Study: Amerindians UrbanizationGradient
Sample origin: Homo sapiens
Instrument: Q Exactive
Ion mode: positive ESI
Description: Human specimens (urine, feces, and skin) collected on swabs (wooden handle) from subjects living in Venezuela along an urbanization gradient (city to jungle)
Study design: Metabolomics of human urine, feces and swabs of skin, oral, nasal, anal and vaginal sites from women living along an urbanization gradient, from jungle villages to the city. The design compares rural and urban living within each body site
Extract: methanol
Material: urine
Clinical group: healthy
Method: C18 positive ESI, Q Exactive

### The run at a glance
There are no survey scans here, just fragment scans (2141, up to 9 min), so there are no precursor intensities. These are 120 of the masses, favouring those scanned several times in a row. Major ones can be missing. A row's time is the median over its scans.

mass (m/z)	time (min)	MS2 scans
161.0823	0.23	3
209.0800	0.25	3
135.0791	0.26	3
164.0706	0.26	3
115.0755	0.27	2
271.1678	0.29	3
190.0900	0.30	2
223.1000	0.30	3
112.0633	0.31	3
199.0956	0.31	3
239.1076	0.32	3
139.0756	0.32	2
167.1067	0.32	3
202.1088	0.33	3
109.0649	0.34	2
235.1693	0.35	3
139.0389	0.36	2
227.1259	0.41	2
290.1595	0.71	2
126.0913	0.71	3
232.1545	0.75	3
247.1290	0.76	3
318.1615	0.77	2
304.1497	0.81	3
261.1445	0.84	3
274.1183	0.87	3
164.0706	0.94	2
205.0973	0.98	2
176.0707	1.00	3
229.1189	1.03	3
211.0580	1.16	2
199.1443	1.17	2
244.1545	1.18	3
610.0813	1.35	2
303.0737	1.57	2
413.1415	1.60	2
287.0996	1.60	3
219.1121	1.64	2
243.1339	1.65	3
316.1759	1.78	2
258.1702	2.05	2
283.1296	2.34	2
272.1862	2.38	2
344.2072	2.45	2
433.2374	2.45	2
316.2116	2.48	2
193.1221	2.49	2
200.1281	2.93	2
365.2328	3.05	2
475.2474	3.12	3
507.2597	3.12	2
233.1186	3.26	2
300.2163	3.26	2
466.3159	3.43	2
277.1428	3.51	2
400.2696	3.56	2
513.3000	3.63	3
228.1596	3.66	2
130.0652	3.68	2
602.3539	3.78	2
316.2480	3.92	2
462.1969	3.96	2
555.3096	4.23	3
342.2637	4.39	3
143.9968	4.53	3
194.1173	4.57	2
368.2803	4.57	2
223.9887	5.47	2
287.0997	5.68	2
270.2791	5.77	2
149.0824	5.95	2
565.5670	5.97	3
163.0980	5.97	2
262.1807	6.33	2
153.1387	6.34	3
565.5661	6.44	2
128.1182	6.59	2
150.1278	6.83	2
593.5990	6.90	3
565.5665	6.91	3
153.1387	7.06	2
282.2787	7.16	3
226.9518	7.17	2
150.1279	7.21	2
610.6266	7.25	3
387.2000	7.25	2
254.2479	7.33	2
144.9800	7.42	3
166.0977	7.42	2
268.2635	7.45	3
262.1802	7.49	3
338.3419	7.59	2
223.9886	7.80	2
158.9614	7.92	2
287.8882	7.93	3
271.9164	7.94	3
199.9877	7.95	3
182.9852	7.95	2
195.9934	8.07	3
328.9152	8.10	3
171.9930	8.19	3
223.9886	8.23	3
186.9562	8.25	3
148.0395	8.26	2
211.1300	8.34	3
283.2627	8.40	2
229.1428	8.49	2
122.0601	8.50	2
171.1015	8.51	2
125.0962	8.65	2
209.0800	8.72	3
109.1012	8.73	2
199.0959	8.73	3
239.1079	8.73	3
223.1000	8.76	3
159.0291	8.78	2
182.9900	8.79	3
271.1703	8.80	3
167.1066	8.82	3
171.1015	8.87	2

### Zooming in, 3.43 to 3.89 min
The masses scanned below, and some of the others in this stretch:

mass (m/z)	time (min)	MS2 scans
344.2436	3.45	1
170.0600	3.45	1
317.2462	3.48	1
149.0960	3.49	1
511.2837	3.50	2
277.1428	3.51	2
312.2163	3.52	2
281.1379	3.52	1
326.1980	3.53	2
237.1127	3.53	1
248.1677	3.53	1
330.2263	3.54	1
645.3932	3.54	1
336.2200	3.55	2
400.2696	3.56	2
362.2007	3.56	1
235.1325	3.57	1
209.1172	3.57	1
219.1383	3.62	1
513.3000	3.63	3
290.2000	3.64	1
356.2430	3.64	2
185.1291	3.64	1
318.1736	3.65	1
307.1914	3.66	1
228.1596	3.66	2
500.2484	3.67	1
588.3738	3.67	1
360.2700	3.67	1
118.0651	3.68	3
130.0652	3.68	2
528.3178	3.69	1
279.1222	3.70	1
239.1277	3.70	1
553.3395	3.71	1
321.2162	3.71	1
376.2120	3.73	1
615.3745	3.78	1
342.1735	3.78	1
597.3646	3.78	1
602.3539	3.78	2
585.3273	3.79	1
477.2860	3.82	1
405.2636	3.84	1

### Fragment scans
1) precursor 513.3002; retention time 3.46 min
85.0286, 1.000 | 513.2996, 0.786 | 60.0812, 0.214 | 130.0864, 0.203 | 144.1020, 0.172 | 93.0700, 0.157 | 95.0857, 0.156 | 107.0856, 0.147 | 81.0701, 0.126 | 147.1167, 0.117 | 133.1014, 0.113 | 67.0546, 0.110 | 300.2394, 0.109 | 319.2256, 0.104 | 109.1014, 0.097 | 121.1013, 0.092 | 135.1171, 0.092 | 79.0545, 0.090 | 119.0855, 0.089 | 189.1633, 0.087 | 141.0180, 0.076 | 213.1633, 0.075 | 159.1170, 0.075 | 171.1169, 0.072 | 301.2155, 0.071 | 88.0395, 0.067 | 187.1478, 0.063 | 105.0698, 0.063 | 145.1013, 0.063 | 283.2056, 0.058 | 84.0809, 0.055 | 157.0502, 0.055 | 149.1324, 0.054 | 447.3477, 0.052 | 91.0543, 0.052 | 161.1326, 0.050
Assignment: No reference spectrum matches. Ranked ion formulas (unconfirmed): C26H45N2O6S+ 0.16. Low-mass fragments fit 171.1169 C13H15+, 159.1170 C12H15+, 149.1324 C11H17+, 147.1167 C11H15+, 145.1013 C11H13+, 135.1171 C10H15+, 133.1014 C10H13+, 121.1013 C9H13+, 119.0855 C9H11+, 109.1014 C8H13+, 107.0856 C8H11+, 105.0698 C8H9+, 95.0857 C7H11+, 93.0700 C7H9+, 91.0543 C7H7+, 88.0395 C3H6NO2+, 85.0286 C4H5O2+, 84.0809 C5H10N+, 81.0701 C6H9+, 79.0545 C6H7+, 67.0546 C5H7+, 60.0812 C3H10N+. Commonly read as 85.0286 (the acylcarnitine marker), though other structures fit.

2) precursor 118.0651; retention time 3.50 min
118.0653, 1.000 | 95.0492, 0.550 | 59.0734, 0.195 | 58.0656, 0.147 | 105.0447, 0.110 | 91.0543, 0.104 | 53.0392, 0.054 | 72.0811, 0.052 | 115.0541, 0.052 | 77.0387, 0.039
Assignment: Ion formula C8H8N+; adduct and structure open.

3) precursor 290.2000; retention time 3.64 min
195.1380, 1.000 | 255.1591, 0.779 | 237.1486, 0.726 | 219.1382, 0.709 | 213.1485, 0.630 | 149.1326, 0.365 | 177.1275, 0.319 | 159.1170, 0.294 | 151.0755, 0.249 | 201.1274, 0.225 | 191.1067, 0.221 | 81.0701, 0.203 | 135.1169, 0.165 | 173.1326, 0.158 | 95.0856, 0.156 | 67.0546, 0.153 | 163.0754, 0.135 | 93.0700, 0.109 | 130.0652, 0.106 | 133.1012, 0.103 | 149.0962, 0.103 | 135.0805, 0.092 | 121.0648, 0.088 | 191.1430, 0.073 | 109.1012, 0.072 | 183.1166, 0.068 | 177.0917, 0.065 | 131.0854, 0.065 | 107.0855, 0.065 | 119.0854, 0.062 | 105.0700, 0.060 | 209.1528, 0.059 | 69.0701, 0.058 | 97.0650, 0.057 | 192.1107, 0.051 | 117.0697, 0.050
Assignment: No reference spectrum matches. No formula scored well. Low-mass fragments fit 109.1012 C8H13+, 97.0650 C6H9O+, 95.0856 C7H11+, 81.0701 C6H9+, 69.0701 C5H9+, 67.0546 C5H7+.

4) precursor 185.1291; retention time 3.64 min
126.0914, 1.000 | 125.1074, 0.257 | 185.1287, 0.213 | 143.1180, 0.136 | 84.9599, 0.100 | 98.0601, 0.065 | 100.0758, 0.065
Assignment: [M+H]+ of C9H16N2O2; a weak lead is N-[3-(2-oxopyrrolidin-1-yl)propyl]acetamide, CC(=O)NCCCN1CCCC1=O or something close to it. Confidence 0.52. Class: Pyrrolidines.
Peaks:
- 185.1287 precursor
- 143.1180 C7H15N2O+
- 126.0914 C7H12NO+
- 125.1074 C7H13N2+
- 100.0758 C5H10NO+
- 98.0601 C5H8NO+
Candidates for C9H16N2O2 [M+H]+, with the chance of each:
- N-[3-(2-oxopyrrolidin-1-yl)propyl]acetamide, CC(=O)NCCCN1CCCC1=O (0.46)
- none of these (0.54)

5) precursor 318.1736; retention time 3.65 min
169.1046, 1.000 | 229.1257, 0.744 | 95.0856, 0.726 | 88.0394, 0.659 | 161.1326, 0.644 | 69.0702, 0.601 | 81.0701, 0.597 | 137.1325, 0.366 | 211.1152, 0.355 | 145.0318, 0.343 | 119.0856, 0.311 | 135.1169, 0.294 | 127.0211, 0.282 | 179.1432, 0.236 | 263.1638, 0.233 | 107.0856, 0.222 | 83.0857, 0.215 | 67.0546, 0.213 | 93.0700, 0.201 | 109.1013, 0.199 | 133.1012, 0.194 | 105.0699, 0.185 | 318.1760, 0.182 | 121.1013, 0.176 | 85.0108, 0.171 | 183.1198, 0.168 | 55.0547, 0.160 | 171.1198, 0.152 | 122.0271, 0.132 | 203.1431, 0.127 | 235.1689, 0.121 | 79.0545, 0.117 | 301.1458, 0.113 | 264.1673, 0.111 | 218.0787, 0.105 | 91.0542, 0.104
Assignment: Ion C15H28NO4S+, likely [M+H]+ of C15H27NO4S; structure open. Confidence 0.75. Class: Carboxylic acids and derivatives.
Peaks:
- 318.1760 precursor
- 301.1458 C15H25O4S+
- 235.1689 C15H23O2+
- 229.1257 C12H21O2S+
- 211.1152 C12H19OS+
- 203.1431 C14H19O+
- 183.1198 C11H19S+
- 179.1432 C12H19O+
- 171.1198 C10H19S+
- 169.1046 C10H17S+
- 161.1326 C12H17+
- 145.0318 C6H9O2S+
- 137.1325 C10H17+
- 135.1169 C10H15+
- 133.1012 C10H13+
- 127.0211 C6H7OS+
- 122.0271 C3H8NO2S+
- 121.1013 C9H13+
- 119.0856 C9H11+
- 109.1013 C8H13+
- 107.0856 C8H11+
- 105.0699 C8H9+
- 95.0856 C7H11+
- 93.0700 C7H9+
- 91.0542 C7H7+
- 88.0394 C3H6NO2+
- 85.0108 C4H5S+
- 83.0857 C6H11+
- 81.0701 C6H9+
- 79.0545 C6H7+
- 69.0702 C5H9+
- 67.0546 C5H7+
- 55.0547 C4H7+
Candidates for C15H27NO4S [M+H]+, with the chance of each:
- CCCCCCC=CCC(CC(=O)O)SCC(N)C(=O)O (in silico) (0.05)
- CCCCCCCC1CC(SCC(N)C(=O)O)CC(=O)O1 (in silico) (0.05)
- none of these (0.90)

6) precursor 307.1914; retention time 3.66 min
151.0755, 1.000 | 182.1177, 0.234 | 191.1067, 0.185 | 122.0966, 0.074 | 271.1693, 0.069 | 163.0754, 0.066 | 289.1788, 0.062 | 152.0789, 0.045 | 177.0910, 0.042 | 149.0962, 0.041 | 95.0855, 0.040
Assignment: Tentatively 5'-Carboxy-gamma-chromanol, Cc1c(O)cc2c(c1C)OC(C)(CCCC(C)C(=O)O)CC2 (C18H26O4, [M+H]+). Confidence 0.53.
Peaks:
- 289.1788 C18H25O3+
- 271.1693 C18H23O2+
- 191.1067 C12H15O2+
- 177.0910 C11H13O2+
- 163.0754 C10H11O2+
- 151.0755 C9H11O2+
- 149.0962 C10H13O+
- 95.0855 C7H11+
Candidates for C18H26O4 [M+H]+, with the chance of each:
- 5'-Carboxy-gamma-chromanol, Cc1c(O)cc2c(c1C)OC(C)(CCCC(C)C(=O)O)CC2 (0.53)
- none of these (0.47)

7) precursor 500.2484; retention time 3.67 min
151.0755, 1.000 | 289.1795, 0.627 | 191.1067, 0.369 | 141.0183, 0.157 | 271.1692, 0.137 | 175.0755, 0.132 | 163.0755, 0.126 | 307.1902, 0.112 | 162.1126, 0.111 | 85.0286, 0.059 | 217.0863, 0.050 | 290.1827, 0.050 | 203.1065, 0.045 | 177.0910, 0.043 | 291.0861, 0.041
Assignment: Ion C24H38NO10+, likely [M+NH4]+ of C24H34O10; structure open. Confidence 0.99.
Peaks:
- 307.1902 C18H27O4+
- 289.1795 C18H25O3+
- 271.1692 C18H23O2+
- 217.0863 C13H13O3+
- 203.1065 C13H15O2+
- 191.1067 C12H15O2+
- 177.0910 C11H13O2+
- 175.0755 C11H11O2+
- 163.0755 C10H11O2+
- 162.1126 C7H16NO3+
- 151.0755 C9H11O2+
- 141.0183 C6H5O4+
- 85.0286 C4H5O2+

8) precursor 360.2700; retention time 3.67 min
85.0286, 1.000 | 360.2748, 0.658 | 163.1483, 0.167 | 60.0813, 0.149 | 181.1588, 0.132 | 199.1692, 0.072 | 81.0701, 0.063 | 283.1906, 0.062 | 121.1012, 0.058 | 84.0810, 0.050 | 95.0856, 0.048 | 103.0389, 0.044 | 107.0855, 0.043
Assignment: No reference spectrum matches. No formula scored well. Low-mass fragments fit 163.1483 C12H19+, 121.1012 C9H13+, 85.0286 C4H5O2+, 81.0701 C6H9+, 60.0813 C3H10N+. Commonly read as 85.0286 (the acylcarnitine marker), though other structures fit.

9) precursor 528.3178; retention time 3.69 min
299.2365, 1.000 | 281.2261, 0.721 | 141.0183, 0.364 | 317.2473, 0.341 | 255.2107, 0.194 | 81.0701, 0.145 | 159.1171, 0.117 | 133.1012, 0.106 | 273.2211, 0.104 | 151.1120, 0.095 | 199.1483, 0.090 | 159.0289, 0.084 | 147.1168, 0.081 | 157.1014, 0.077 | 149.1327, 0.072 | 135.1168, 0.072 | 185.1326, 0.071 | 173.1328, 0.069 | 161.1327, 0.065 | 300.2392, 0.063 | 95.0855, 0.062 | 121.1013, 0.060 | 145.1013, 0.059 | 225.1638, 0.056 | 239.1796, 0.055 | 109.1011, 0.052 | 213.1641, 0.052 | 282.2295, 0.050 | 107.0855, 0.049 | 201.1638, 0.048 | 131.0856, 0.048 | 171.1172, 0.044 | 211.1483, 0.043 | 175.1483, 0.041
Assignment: Ion C27H46NO9+, likely [M+NH4]+ of C27H42O9; structure open. Confidence 0.99. Class: Steroids and steroid derivatives.
Peaks:
- 317.2473 C21H33O2+
- 299.2365 C21H31O+
- 281.2261 C21H29+
- 273.2211 C19H29O+
- 255.2107 C19H27+
- 239.1796 C18H23+
- 225.1638 C17H21+
- 213.1641 C16H21+
- 211.1483 C16H19+
- 201.1638 C15H21+
- 199.1483 C15H19+
- 185.1326 C14H17+
- 175.1483 C13H19+
- 173.1328 C13H17+
- 171.1172 C13H15+
- 161.1327 C12H17+
- 159.1171 C12H15+
- 159.0289 C6H7O5+
- 157.1014 C12H13+
- 151.1120 C10H15O+
- 149.1327 C11H17+
- 147.1168 C11H15+
- 145.1013 C11H13+
- 141.0183 C6H5O4+
- 135.1168 C10H15+
- 133.1012 C10H13+
- 131.0856 C10H11+
- 121.1013 C9H13+
- 109.1011 C8H13+
- 107.0855 C8H11+
- 95.0855 C7H11+
- 81.0701 C6H9+

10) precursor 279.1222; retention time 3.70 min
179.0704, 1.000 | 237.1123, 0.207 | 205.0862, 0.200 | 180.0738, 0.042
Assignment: Ion C15H19O5+, likely [M+H]+ of C15H18O5; structure open. Confidence 0.73. Class: Benzene and substituted derivatives. This scan alone may not settle the call.
Peaks:
- 237.1123 C13H17O4+
- 205.0862 C12H13O3+
- 179.0704 C10H11O3+

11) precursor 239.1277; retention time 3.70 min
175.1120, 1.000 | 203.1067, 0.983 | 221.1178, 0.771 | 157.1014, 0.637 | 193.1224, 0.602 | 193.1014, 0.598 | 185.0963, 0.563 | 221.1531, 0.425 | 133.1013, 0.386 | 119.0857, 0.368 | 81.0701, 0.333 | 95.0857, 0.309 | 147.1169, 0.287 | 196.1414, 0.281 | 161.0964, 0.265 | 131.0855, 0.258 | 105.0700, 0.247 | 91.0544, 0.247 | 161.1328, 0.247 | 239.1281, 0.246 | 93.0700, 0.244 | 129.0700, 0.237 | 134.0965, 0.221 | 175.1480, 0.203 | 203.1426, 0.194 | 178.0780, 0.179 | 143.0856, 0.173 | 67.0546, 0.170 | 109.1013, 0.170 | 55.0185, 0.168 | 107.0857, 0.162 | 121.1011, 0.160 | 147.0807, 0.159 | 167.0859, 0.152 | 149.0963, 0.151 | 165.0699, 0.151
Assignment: Ion C13H19O4+, likely [M+H]+ of C13H18O4; structure open. Confidence 0.88.
Peaks:
- 239.1281 precursor
- 221.1178 C13H17O3+
- 203.1067 C13H15O2+
- 193.1224 C12H17O2+
- 185.0963 C13H13O+
- 175.1120 C12H15O+
- 167.0859 C13H11+
- 161.1328 C12H17+
- 161.0964 C11H13O+
- 157.1014 C12H13+
- 149.0963 C10H13O+
- 147.1169 C11H15+
- 147.0807 C10H11O+
- 143.0856 C11H11+
- 133.1013 C10H13+
- 131.0855 C10H11+
- 129.0700 C10H9+
- 121.1011 C9H13+
- 119.0857 C9H11+
- 109.1013 C8H13+
- 107.0857 C8H11+
- 105.0700 C8H9+
- 95.0857 C7H11+
- 93.0700 C7H9+
- 91.0544 C7H7+
- 81.0701 C6H9+
- 67.0546 C5H7+
- 55.0185 C3H3O+
Candidates for C13H18O4 [M+H]+, with the chance of each:
- CC12CCC(=O)C(CCC(=O)O)C1CCC2=O (0.11)
- O=C(O)CCC1C2C=CC(C2)C1CCC(=O)O (0.03)
- none of these (0.86)

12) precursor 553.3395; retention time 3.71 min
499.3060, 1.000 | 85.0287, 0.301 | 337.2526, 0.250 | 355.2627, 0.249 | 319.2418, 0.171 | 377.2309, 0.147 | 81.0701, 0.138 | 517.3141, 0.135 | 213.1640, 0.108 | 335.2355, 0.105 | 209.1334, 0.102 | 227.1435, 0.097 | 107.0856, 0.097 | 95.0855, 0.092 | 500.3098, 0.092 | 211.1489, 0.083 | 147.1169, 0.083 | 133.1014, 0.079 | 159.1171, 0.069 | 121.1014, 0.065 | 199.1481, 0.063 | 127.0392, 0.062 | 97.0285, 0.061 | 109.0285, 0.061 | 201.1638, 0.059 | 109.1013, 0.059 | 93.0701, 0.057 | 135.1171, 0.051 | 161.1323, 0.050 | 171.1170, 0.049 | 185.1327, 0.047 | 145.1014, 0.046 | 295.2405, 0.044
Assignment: Likely CC(CCC(=O)OCC(=O)C(O)C(O)C(O)CO)C1CCC2C3C(O)CC4CC(O)CCC4(C)C3CC(O)C12C or a close isomer (C30H50O10, [M+H-H2O]+). Confidence 0.74. Class: Steroids and steroid derivatives.
Peaks:
- 517.3141 C30H45O7+
- 499.3060 C30H43O6+
- 377.2309 C22H33O5+
- 355.2627 C24H35O2+
- 227.1435 C16H19O+
- 213.1640 C16H21+
- 211.1489 C16H19+
- 209.1334 C16H17+
- 201.1638 C15H21+
- 199.1481 C15H19+
- 185.1327 C14H17+
- 171.1170 C13H15+
- 161.1323 C12H17+
- 159.1171 C12H15+
- 147.1169 C11H15+
- 145.1014 C11H13+
- 135.1171 C10H15+
- 133.1014 C10H13+
- 127.0392 C6H7O3+
- 121.1014 C9H13+
- 109.1013 C8H13+
- 109.0285 C6H5O2+
- 107.0856 C8H11+
- 97.0285 C5H5O2+
- 95.0855 C7H11+
- 93.0701 C7H9+
- 85.0287 C4H5O2+
- 81.0701 C6H9+
Candidates for C30H50O10 [M+H-H2O]+, with the chance of each:
- CC(CCC(=O)OCC(=O)C(O)C(O)C(O)CO)C1CCC2C3C(O)CC4CC(O)CCC4(C)C3CC(O)C12C (0.47)
- CC(CCC(=O)OC(C(=O)CO)C(O)C(O)CO)C1CCC2C3C(O)CC4CC(O)CCC4(C)C3CC(O)C12C (0.11)
- none of these (0.42)

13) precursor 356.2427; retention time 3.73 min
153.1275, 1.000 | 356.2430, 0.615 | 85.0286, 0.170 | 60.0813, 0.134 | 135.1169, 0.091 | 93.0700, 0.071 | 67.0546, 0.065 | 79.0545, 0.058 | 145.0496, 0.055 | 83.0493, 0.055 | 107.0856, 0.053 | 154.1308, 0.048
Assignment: Ion C19H34NO5+, likely [M+H]+ of C19H33NO5; structure open. Confidence 0.82.
Peaks:
- 356.2430 precursor
- 153.1275 C10H17O+
- 145.0496 C6H9O4+
- 135.1169 C10H15+
- 107.0856 C8H11+
- 93.0700 C7H9+
- 85.0286 C4H5O2+
- 83.0493 C5H7O+
- 79.0545 C6H7+
- 67.0546 C5H7+
- 60.0813 C3H10N+

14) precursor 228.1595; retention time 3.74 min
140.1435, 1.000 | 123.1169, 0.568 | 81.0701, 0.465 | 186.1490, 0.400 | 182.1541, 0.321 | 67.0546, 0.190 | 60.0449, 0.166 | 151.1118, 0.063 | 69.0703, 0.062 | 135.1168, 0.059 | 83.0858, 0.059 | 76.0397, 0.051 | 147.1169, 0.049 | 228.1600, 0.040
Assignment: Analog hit: 1-acetamido-4-methylcyclohexane-1-carboxylic acid | CC(=O)NC1(C(=O)O)CCC(C)CC1 | [M+H]+ | delta +28.0313 | +C2H4. Formula C12H21NO3, [M+H]+. The scaffold is a hypothesis.
Peaks:
- 228.1600 precursor
- 186.1490 C10H20NO2+
- 182.1541 C11H20NO+
- 140.1435 C9H18N+
- 123.1169 C9H15+
- 83.0858 C6H11+
- 81.0701 C6H9+
- 69.0703 C5H9+
- 67.0546 C5H7+
- 60.0449 C2H6NO+

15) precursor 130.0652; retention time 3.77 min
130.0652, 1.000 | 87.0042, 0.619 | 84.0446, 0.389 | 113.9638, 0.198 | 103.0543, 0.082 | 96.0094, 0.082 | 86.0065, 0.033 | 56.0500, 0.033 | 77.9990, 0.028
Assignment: Ion formula probably C9H8N+. May be an in-source fragment. Some main peaks are unassigned, so the spectrum may be mixed.

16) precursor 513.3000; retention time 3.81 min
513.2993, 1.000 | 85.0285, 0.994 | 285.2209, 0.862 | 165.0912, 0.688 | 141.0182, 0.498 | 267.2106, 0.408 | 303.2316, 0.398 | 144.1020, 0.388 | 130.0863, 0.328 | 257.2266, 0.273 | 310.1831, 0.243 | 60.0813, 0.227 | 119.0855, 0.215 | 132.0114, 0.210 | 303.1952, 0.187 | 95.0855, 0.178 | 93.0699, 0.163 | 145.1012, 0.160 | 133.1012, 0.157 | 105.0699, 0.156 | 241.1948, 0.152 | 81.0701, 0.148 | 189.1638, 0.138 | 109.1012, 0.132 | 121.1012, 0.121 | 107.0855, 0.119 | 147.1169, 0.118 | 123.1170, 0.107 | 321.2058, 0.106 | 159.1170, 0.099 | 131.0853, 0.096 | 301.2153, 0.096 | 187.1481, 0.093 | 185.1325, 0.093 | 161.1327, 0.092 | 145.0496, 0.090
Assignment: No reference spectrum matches. Ranked ion formulas (unconfirmed): C26H45N2O6S+ 0.30. Low-mass fragments fit 161.1327 C12H17+, 159.1170 C12H15+, 147.1169 C11H15+, 145.1012 C11H13+, 133.1012 C10H13+, 131.0853 C10H11+, 123.1170 C9H15+, 121.1012 C9H13+, 119.0855 C9H11+, 109.1012 C8H13+, 107.0855 C8H11+, 105.0699 C8H9+, 95.0855 C7H11+, 93.0699 C7H9+, 85.0285 C4H5O2+, 81.0701 C6H9+, 60.0813 C3H10N+. Commonly read as 85.0285 (the acylcarnitine marker), though other structures fit.

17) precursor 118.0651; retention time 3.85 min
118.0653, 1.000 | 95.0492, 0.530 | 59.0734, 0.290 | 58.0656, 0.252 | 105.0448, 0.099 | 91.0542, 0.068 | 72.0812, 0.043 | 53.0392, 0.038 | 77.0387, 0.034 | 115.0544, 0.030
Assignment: Ion formula C8H8N+; adduct and structure open.

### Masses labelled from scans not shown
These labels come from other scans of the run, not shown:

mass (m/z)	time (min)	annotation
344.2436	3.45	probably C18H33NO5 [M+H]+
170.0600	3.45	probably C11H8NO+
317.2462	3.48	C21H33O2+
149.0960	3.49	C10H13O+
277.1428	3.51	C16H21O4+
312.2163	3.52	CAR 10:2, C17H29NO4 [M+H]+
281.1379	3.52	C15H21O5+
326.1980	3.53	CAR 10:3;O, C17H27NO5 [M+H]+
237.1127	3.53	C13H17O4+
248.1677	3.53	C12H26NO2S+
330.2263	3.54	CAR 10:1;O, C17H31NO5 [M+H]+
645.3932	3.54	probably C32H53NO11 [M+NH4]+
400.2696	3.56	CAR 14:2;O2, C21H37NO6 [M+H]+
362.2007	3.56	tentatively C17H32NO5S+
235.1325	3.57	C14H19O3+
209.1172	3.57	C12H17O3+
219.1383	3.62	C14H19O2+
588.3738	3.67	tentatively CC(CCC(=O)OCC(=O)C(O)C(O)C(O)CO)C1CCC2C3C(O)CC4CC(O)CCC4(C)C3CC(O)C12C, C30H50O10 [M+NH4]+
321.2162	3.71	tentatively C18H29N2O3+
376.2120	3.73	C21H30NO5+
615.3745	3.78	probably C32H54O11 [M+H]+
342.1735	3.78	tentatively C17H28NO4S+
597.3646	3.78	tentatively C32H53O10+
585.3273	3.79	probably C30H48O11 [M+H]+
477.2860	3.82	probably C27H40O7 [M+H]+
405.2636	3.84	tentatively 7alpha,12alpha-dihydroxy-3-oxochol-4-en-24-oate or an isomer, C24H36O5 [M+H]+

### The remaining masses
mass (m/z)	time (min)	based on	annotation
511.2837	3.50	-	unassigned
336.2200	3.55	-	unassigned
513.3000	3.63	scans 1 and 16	unassigned
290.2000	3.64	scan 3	unassigned
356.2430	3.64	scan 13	probably C19H33NO5 [M+H]+
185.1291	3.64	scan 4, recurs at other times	tentatively N-[3-(2-oxopyrrolidin-1-yl)propyl]acetamide or an isomer, C9H16N2O2 [M+H]+ (perhaps background, or a peak's tail)
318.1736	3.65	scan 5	probably C15H27NO4S [M+H]+
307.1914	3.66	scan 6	tentatively 5'-Carboxy-gamma-chromanol, C18H26O4 [M+H]+
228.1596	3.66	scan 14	probably C12H21NO3 [M+H]+
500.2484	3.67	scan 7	probably C24H34O10 [M+NH4]+
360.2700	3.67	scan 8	unassigned
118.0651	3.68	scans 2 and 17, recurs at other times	probably C8H8N+ (perhaps background, or a peak's tail)
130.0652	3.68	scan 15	tentatively C9H8N+ (the spectrum may be mixed)
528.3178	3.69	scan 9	probably C27H42O9 [M+NH4]+
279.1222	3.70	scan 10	probably C15H18O5 [M+H]+
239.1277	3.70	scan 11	probably C13H18O4 [M+H]+
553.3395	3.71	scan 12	likely CC(CCC(=O)OCC(=O)C(O)C(O)C(O)CO)C1CCC2C3C(O)CC4CC(O)CCC4(C)C3CC(O)C12C or an isomer, C30H50O10 [M+H-H2O]+
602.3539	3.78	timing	probably [M+NH4]+ of the molecule that gives 585.3273 (C30H48O11)

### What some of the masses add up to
- At 3.79 min, 2 masses probably come from one molecule, C30H48O11: 585.3273 [M+H]+ and 602.3539 [M+NH4]+.